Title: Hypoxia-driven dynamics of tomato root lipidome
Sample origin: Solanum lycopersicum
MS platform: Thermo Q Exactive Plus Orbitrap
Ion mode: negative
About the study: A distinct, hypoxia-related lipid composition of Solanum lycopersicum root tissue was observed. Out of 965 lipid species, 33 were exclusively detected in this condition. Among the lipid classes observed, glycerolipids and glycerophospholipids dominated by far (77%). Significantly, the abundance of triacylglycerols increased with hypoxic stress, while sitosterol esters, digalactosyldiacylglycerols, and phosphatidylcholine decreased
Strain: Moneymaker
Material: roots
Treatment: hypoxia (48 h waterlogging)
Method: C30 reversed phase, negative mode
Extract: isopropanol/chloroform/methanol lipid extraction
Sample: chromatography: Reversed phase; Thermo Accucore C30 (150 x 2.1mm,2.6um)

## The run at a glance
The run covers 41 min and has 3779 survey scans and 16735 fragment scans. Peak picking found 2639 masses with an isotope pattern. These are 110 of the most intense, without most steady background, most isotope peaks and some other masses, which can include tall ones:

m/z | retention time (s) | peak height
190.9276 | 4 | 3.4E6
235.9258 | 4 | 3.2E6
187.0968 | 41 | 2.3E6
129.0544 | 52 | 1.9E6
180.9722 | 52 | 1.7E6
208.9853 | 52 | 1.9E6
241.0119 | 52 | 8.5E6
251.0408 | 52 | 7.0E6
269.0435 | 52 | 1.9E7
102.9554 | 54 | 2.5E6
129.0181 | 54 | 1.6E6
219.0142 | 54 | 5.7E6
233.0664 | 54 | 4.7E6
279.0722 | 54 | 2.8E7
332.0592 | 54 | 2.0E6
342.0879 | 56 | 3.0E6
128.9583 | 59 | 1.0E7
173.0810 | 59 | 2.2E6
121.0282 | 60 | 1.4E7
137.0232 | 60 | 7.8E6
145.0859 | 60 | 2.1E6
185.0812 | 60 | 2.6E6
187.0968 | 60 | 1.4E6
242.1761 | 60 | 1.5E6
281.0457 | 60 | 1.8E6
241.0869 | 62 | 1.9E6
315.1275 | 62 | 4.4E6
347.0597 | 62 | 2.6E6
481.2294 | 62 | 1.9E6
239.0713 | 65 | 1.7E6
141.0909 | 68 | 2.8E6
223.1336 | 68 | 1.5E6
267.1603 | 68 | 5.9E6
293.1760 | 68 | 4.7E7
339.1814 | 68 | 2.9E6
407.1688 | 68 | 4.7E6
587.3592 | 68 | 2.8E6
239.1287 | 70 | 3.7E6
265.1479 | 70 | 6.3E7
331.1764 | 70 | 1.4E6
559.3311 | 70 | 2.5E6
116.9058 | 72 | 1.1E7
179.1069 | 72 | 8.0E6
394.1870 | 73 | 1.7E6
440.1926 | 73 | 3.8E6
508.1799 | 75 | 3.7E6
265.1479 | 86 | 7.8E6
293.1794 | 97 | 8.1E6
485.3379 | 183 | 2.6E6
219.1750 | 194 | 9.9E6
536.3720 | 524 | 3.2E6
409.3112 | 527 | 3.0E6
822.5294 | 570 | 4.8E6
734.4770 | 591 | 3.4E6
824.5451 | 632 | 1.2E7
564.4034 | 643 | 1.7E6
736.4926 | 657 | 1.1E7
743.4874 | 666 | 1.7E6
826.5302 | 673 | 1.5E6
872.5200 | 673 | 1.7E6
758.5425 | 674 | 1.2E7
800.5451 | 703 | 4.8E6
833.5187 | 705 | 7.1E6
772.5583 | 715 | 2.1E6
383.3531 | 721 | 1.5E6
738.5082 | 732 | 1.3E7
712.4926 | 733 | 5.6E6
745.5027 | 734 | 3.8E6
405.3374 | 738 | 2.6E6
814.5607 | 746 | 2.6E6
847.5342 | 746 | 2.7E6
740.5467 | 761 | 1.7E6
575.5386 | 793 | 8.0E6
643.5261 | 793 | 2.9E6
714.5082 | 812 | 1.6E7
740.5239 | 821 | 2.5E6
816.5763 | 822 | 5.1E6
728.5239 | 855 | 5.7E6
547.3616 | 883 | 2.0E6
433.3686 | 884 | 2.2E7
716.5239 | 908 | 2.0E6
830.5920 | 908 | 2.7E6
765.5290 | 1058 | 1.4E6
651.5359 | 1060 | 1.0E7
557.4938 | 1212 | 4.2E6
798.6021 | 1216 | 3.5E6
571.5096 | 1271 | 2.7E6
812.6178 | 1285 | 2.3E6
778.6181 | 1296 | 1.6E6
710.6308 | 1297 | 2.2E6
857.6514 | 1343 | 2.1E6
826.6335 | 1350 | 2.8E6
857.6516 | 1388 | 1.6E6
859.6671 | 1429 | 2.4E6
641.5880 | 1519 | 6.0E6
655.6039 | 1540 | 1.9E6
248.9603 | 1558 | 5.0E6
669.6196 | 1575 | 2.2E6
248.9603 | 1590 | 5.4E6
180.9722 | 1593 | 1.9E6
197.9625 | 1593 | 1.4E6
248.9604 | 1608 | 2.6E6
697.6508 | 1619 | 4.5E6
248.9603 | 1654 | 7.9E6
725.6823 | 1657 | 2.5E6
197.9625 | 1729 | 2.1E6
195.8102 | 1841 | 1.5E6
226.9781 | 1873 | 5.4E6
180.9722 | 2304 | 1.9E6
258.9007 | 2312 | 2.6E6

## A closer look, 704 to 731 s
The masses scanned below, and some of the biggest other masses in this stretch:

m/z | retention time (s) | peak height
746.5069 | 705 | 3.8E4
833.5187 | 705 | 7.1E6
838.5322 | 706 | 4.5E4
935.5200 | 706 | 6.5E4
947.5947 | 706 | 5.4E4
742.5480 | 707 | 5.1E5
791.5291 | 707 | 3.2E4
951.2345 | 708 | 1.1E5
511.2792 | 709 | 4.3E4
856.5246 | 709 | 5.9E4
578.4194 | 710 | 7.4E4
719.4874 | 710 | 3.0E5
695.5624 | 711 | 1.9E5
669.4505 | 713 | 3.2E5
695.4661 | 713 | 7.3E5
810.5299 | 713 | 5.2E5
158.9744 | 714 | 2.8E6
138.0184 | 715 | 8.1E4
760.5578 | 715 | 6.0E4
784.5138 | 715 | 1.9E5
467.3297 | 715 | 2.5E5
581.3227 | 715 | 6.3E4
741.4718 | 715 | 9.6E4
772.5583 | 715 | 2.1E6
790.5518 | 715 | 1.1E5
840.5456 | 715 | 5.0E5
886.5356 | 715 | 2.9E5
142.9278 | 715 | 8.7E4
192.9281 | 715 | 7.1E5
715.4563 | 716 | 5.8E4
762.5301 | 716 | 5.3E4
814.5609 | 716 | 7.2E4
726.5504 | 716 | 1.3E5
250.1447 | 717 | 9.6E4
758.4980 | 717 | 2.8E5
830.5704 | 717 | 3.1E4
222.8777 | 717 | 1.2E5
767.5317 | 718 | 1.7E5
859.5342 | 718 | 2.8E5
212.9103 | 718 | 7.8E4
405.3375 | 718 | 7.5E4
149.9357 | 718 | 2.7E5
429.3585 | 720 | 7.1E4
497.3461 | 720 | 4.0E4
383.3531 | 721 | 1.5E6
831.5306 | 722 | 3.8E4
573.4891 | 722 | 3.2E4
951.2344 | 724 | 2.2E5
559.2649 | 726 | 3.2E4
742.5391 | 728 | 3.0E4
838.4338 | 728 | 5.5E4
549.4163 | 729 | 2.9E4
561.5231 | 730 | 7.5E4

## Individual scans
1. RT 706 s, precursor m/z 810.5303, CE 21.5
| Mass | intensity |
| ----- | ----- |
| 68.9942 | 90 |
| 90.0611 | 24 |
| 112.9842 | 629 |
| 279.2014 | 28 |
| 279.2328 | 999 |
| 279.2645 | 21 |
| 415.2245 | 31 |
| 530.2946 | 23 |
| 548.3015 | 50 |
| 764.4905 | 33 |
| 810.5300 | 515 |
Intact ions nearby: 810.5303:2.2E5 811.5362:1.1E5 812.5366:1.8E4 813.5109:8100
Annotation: Likely the lipid PS 38:4 (C44H78NO10P, [M-H]-). Confidence 0.85.
Peak assignments:
  m/z 279.2328 C18H31O2-
  m/z 810.5300 C44H77NO10P- precursor

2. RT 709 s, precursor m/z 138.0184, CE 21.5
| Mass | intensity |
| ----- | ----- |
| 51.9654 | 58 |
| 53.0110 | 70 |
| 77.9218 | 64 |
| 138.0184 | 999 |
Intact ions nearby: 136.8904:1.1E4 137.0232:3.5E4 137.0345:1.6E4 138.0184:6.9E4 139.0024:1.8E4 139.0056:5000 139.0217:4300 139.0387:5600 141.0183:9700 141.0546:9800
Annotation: Reads as inorganic or metal-containing ion. This scan alone may not settle the call. Confidence 0.78.

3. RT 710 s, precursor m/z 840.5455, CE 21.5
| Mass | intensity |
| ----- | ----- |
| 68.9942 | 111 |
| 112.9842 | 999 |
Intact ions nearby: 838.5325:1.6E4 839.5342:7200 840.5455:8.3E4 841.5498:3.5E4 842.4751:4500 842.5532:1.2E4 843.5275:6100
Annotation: Ion formula probably C43H79NNaO13-. This ion alone may not settle the call.

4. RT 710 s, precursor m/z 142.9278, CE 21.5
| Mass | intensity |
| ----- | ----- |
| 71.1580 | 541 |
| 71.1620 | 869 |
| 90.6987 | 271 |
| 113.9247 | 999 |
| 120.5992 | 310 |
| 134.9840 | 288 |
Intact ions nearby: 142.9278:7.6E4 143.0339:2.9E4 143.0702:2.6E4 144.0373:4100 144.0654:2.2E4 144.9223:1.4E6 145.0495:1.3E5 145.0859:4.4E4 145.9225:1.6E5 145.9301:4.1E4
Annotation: Reads as inorganic or metal-containing ion. This scan alone may not settle the call. Confidence 0.78.

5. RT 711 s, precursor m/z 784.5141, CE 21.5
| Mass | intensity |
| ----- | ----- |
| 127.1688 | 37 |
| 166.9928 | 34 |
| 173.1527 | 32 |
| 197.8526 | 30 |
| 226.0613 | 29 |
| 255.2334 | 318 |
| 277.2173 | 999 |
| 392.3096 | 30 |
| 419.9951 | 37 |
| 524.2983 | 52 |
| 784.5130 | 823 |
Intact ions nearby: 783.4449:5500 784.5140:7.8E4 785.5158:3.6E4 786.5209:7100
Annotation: Ion formula probably C42H75NO10P-. Confidence 0.85. Likely class: Glycerophospholipids.
Peak assignments:
  m/z 255.2334 C16H31O2-
  m/z 277.2173 C18H29O2-
  m/z 524.2983 C24H47NO9P-
  m/z 784.5130 C42H75NO10P- precursor

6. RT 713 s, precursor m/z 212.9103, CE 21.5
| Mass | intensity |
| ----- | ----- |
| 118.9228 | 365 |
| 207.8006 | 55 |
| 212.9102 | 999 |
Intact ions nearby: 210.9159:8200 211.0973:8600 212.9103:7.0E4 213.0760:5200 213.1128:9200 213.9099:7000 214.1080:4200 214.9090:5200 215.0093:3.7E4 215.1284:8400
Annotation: Reads as inorganic or metal-containing ion. This scan alone may not settle the call. Confidence 0.78.

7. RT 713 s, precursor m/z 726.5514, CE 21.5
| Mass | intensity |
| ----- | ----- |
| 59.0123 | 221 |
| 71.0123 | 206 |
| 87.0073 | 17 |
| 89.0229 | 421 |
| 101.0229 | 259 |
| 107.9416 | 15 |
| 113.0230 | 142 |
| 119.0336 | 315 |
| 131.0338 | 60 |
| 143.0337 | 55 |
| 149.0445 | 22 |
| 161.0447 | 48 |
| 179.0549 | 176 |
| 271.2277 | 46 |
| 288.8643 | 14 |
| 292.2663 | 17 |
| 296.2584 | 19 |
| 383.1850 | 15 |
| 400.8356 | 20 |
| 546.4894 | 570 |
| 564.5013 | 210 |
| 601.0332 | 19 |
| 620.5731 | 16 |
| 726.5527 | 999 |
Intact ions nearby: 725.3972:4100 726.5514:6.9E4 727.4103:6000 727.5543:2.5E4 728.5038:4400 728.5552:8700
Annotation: Ion formula probably C41H76NO9-.

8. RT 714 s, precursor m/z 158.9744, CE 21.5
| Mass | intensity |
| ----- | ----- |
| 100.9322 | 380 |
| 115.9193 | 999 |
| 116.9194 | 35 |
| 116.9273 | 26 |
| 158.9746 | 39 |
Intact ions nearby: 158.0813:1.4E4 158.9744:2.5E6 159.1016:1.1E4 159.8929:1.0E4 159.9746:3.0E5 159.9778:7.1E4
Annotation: Reads as inorganic or metal-containing ion. Confidence 0.80.

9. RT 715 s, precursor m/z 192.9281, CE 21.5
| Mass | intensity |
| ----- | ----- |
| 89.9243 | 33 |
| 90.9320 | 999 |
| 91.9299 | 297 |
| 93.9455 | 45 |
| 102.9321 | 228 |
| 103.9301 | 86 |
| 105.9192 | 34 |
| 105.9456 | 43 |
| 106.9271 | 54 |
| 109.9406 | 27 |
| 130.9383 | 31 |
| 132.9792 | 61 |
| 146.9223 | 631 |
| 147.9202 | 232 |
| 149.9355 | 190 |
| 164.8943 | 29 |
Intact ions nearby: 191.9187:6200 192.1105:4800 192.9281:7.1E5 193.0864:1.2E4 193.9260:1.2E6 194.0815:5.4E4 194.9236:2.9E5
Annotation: Reads as inorganic or metal-containing ion. Confidence 0.80.

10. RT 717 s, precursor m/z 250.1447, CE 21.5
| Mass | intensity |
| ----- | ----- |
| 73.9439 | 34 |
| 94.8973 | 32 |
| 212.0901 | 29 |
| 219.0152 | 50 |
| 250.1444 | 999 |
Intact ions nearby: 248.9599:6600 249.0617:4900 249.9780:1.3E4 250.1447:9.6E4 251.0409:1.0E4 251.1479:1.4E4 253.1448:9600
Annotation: Reads as inorganic or metal-containing ion. This scan alone may not settle the call. Confidence 0.78.

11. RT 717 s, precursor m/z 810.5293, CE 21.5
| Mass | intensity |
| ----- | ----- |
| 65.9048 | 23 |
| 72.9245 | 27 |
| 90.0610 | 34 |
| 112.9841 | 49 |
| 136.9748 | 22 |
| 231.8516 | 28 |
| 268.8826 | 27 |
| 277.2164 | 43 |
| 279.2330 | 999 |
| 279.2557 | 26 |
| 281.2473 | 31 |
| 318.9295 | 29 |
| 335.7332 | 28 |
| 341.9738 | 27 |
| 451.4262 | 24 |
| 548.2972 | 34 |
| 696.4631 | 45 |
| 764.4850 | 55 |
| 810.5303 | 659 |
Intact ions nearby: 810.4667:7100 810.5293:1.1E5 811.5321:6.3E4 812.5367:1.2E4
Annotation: Ion formula probably C44H77NO10P-. Confidence 0.86. Likely class: Glycerophospholipids.
Peak assignments:
  m/z 277.2164 C18H29O2-
  m/z 279.2330 C18H31O2-
  m/z 764.4850 C42H71NO9P-
  m/z 810.5303 C44H77NO10P- precursor

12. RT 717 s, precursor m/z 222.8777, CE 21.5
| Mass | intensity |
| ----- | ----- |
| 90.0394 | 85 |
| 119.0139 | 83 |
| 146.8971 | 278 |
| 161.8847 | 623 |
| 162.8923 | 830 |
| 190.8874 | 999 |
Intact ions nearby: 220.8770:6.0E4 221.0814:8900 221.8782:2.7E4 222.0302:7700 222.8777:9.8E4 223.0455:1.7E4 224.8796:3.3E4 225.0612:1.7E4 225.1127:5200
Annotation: Reads as inorganic or metal-containing ion. Confidence 0.80.

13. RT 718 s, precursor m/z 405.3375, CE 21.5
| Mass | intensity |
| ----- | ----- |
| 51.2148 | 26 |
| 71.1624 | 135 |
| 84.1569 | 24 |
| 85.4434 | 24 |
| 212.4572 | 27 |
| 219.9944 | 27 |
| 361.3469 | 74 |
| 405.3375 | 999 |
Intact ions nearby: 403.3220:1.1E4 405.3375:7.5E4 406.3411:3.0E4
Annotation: Ion formula C26H45O3-; adduct and structure open. This scan alone may not settle the call.

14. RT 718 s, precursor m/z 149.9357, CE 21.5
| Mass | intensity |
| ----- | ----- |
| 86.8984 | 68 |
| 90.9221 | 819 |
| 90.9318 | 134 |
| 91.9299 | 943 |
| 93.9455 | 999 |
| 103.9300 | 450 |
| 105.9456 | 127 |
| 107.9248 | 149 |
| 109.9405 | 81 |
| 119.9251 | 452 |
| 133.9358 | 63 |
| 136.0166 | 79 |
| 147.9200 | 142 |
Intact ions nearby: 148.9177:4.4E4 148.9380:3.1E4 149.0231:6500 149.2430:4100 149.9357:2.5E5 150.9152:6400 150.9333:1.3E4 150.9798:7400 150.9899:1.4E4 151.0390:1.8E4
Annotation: Reads as inorganic or metal-containing ion. Confidence 0.80.

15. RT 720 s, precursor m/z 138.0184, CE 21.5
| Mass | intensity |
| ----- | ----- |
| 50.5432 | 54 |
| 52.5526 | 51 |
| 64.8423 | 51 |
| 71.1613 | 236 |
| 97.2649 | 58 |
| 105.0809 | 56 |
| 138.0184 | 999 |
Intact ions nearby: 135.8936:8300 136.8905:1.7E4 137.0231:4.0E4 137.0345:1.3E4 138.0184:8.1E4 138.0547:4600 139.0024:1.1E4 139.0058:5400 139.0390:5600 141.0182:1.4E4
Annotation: Reads as inorganic or metal-containing ion. This scan alone may not settle the call. Confidence 0.78.

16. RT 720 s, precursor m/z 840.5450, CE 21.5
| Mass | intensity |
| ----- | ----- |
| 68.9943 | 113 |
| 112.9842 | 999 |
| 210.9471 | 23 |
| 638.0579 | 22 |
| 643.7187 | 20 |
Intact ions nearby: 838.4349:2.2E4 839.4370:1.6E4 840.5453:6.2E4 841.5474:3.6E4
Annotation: Appears at about the same time as scan 7, and together they fit one molecule, C41H77NO9, as [M-H]- there and [M+CF3COO]- here. Without that clue: Ion formula probably C43H79NNaO13-. This ion alone may not settle the call.

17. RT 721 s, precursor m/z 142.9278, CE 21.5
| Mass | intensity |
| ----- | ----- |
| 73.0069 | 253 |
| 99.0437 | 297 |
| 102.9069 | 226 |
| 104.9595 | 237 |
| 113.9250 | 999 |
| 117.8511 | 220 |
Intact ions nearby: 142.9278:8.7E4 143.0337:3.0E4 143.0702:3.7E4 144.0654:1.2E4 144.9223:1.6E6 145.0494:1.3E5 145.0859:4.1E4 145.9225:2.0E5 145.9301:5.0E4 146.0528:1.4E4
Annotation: Reads as inorganic or metal-containing ion. Confidence 0.65.

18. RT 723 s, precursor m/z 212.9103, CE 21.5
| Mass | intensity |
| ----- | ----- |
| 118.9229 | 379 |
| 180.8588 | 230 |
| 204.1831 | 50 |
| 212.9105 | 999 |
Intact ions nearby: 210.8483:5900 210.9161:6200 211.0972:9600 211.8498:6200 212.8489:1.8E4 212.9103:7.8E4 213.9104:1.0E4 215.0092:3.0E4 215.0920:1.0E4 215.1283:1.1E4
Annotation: Reads as inorganic or metal-containing ion. This scan alone may not settle the call. Confidence 0.78.

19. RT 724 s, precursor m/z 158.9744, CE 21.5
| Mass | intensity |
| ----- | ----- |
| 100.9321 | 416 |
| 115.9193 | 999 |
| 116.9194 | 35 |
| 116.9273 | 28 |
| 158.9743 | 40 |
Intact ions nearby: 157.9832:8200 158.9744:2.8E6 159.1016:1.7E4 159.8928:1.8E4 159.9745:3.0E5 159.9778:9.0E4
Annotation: Reads as inorganic or metal-containing ion. Confidence 0.80.

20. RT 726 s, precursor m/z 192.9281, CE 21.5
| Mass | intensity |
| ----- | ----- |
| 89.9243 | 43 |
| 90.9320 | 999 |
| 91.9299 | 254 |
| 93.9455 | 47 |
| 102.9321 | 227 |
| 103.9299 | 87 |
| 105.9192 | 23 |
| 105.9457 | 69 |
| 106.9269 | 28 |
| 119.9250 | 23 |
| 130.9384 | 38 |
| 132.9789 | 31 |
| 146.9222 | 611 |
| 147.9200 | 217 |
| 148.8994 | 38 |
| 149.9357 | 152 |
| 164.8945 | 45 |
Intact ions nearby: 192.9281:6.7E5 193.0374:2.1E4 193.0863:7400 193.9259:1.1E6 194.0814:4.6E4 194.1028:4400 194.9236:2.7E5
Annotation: Reads as inorganic or metal-containing ion. Confidence 0.80.

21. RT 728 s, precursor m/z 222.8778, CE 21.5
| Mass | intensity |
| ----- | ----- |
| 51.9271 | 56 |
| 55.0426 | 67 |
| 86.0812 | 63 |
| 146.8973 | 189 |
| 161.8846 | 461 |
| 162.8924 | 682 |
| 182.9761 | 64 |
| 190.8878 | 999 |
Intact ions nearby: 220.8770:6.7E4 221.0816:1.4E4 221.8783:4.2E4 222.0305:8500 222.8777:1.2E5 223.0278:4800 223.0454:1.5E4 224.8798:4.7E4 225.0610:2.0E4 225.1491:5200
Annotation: Reads as inorganic or metal-containing ion. Confidence 0.80.

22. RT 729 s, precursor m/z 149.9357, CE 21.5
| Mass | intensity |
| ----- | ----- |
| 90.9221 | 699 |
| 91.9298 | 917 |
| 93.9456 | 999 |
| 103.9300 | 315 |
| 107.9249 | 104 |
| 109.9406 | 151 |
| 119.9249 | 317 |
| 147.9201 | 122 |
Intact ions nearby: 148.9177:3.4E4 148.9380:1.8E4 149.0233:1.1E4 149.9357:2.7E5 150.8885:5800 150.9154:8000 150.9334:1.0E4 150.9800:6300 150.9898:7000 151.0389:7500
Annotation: Reads as inorganic or metal-containing ion. Confidence 0.80.

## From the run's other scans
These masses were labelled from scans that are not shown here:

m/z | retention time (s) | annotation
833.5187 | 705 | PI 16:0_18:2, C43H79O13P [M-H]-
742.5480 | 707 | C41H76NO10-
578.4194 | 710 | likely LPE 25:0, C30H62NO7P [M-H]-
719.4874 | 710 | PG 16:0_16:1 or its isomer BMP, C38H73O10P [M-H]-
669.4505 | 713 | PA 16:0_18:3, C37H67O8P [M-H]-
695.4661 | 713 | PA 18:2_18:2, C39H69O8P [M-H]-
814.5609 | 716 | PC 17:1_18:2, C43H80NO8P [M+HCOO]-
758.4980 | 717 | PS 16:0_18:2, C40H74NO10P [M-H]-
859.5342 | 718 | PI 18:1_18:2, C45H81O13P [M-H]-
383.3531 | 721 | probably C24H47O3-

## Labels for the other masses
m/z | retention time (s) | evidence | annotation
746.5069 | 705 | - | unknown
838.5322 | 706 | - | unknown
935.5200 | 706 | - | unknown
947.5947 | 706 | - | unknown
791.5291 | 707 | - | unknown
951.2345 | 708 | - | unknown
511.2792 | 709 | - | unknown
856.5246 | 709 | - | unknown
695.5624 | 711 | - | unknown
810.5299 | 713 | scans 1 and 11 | likely PS 38:4, C44H78NO10P [M-H]-
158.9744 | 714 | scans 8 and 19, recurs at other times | probably an inorganic or metal-containing ion (perhaps background, or a peak's tail)
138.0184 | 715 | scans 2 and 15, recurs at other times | probably an inorganic or metal-containing ion (perhaps background, or a peak's tail)
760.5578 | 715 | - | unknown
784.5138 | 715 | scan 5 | tentatively C42H75NO10P-
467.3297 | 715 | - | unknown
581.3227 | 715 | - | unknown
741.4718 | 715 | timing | probably [M+HCOO]- of the molecule that gives 695.4661 (PA 18:2_18:2)
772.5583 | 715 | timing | probably [M+HCOO]- of the molecule that gives 726.5504 (tentatively C41H77NO9)
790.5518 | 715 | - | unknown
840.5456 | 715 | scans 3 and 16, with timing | tentatively C43H79NNaO13-, though it may just be [M+CF3COO]- of the molecule that gives 726.5504 (tentatively C41H77NO9)
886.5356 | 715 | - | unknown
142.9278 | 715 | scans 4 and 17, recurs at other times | probably an inorganic or metal-containing ion (perhaps background, or a peak's tail)
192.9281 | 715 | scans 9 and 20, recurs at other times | probably an inorganic or metal-containing ion (perhaps background, or a peak's tail)
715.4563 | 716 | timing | probably [M+HCOO]- of the molecule that gives 669.4505 (PA 16:0_18:3)
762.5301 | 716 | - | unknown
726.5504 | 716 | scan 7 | tentatively C41H76NO9-, which with 772.5583 fits [M-H]- of C41H77NO9
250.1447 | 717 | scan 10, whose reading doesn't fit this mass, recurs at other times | unknown (perhaps background, or a peak's tail)
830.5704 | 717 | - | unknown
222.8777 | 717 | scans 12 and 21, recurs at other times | probably an inorganic or metal-containing ion (perhaps background, or a peak's tail)
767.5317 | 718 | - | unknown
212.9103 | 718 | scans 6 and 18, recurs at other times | probably an inorganic or metal-containing ion (perhaps background, or a peak's tail)
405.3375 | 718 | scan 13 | probably C26H45O3-
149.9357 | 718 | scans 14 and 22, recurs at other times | probably an inorganic or metal-containing ion (perhaps background, or a peak's tail)
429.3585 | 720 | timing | probably [M+HCOO]- of the molecule that gives 383.3531 (C24H48O3)
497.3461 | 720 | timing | probably [M+CF3COO]- of the molecule that gives 383.3531 (C24H48O3)
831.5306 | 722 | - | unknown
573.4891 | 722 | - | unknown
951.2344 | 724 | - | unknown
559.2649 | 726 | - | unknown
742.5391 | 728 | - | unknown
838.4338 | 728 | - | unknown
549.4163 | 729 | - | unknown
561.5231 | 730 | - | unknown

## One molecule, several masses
- At 713 s, 2 masses probably come from one molecule, PA 18:2_18:2 (C39H69O8P): 695.4661 [M-H]- and 741.4718 [M+HCOO]-.
- At 713 s, 2 masses probably come from one molecule, PA 16:0_18:3 (C37H67O8P): 669.4505 [M-H]- and 715.4563 [M+HCOO]-.
- At 716 s, 2 masses probably come from one molecule, C41H77NO9: 726.5504 [M-H]- and 772.5583 [M+HCOO]-.
- At 721 s, 3 masses probably come from one molecule, C24H48O3: 383.3531 [M-H]-, 429.3585 [M+HCOO]- and 497.3461 [M+CF3COO]-.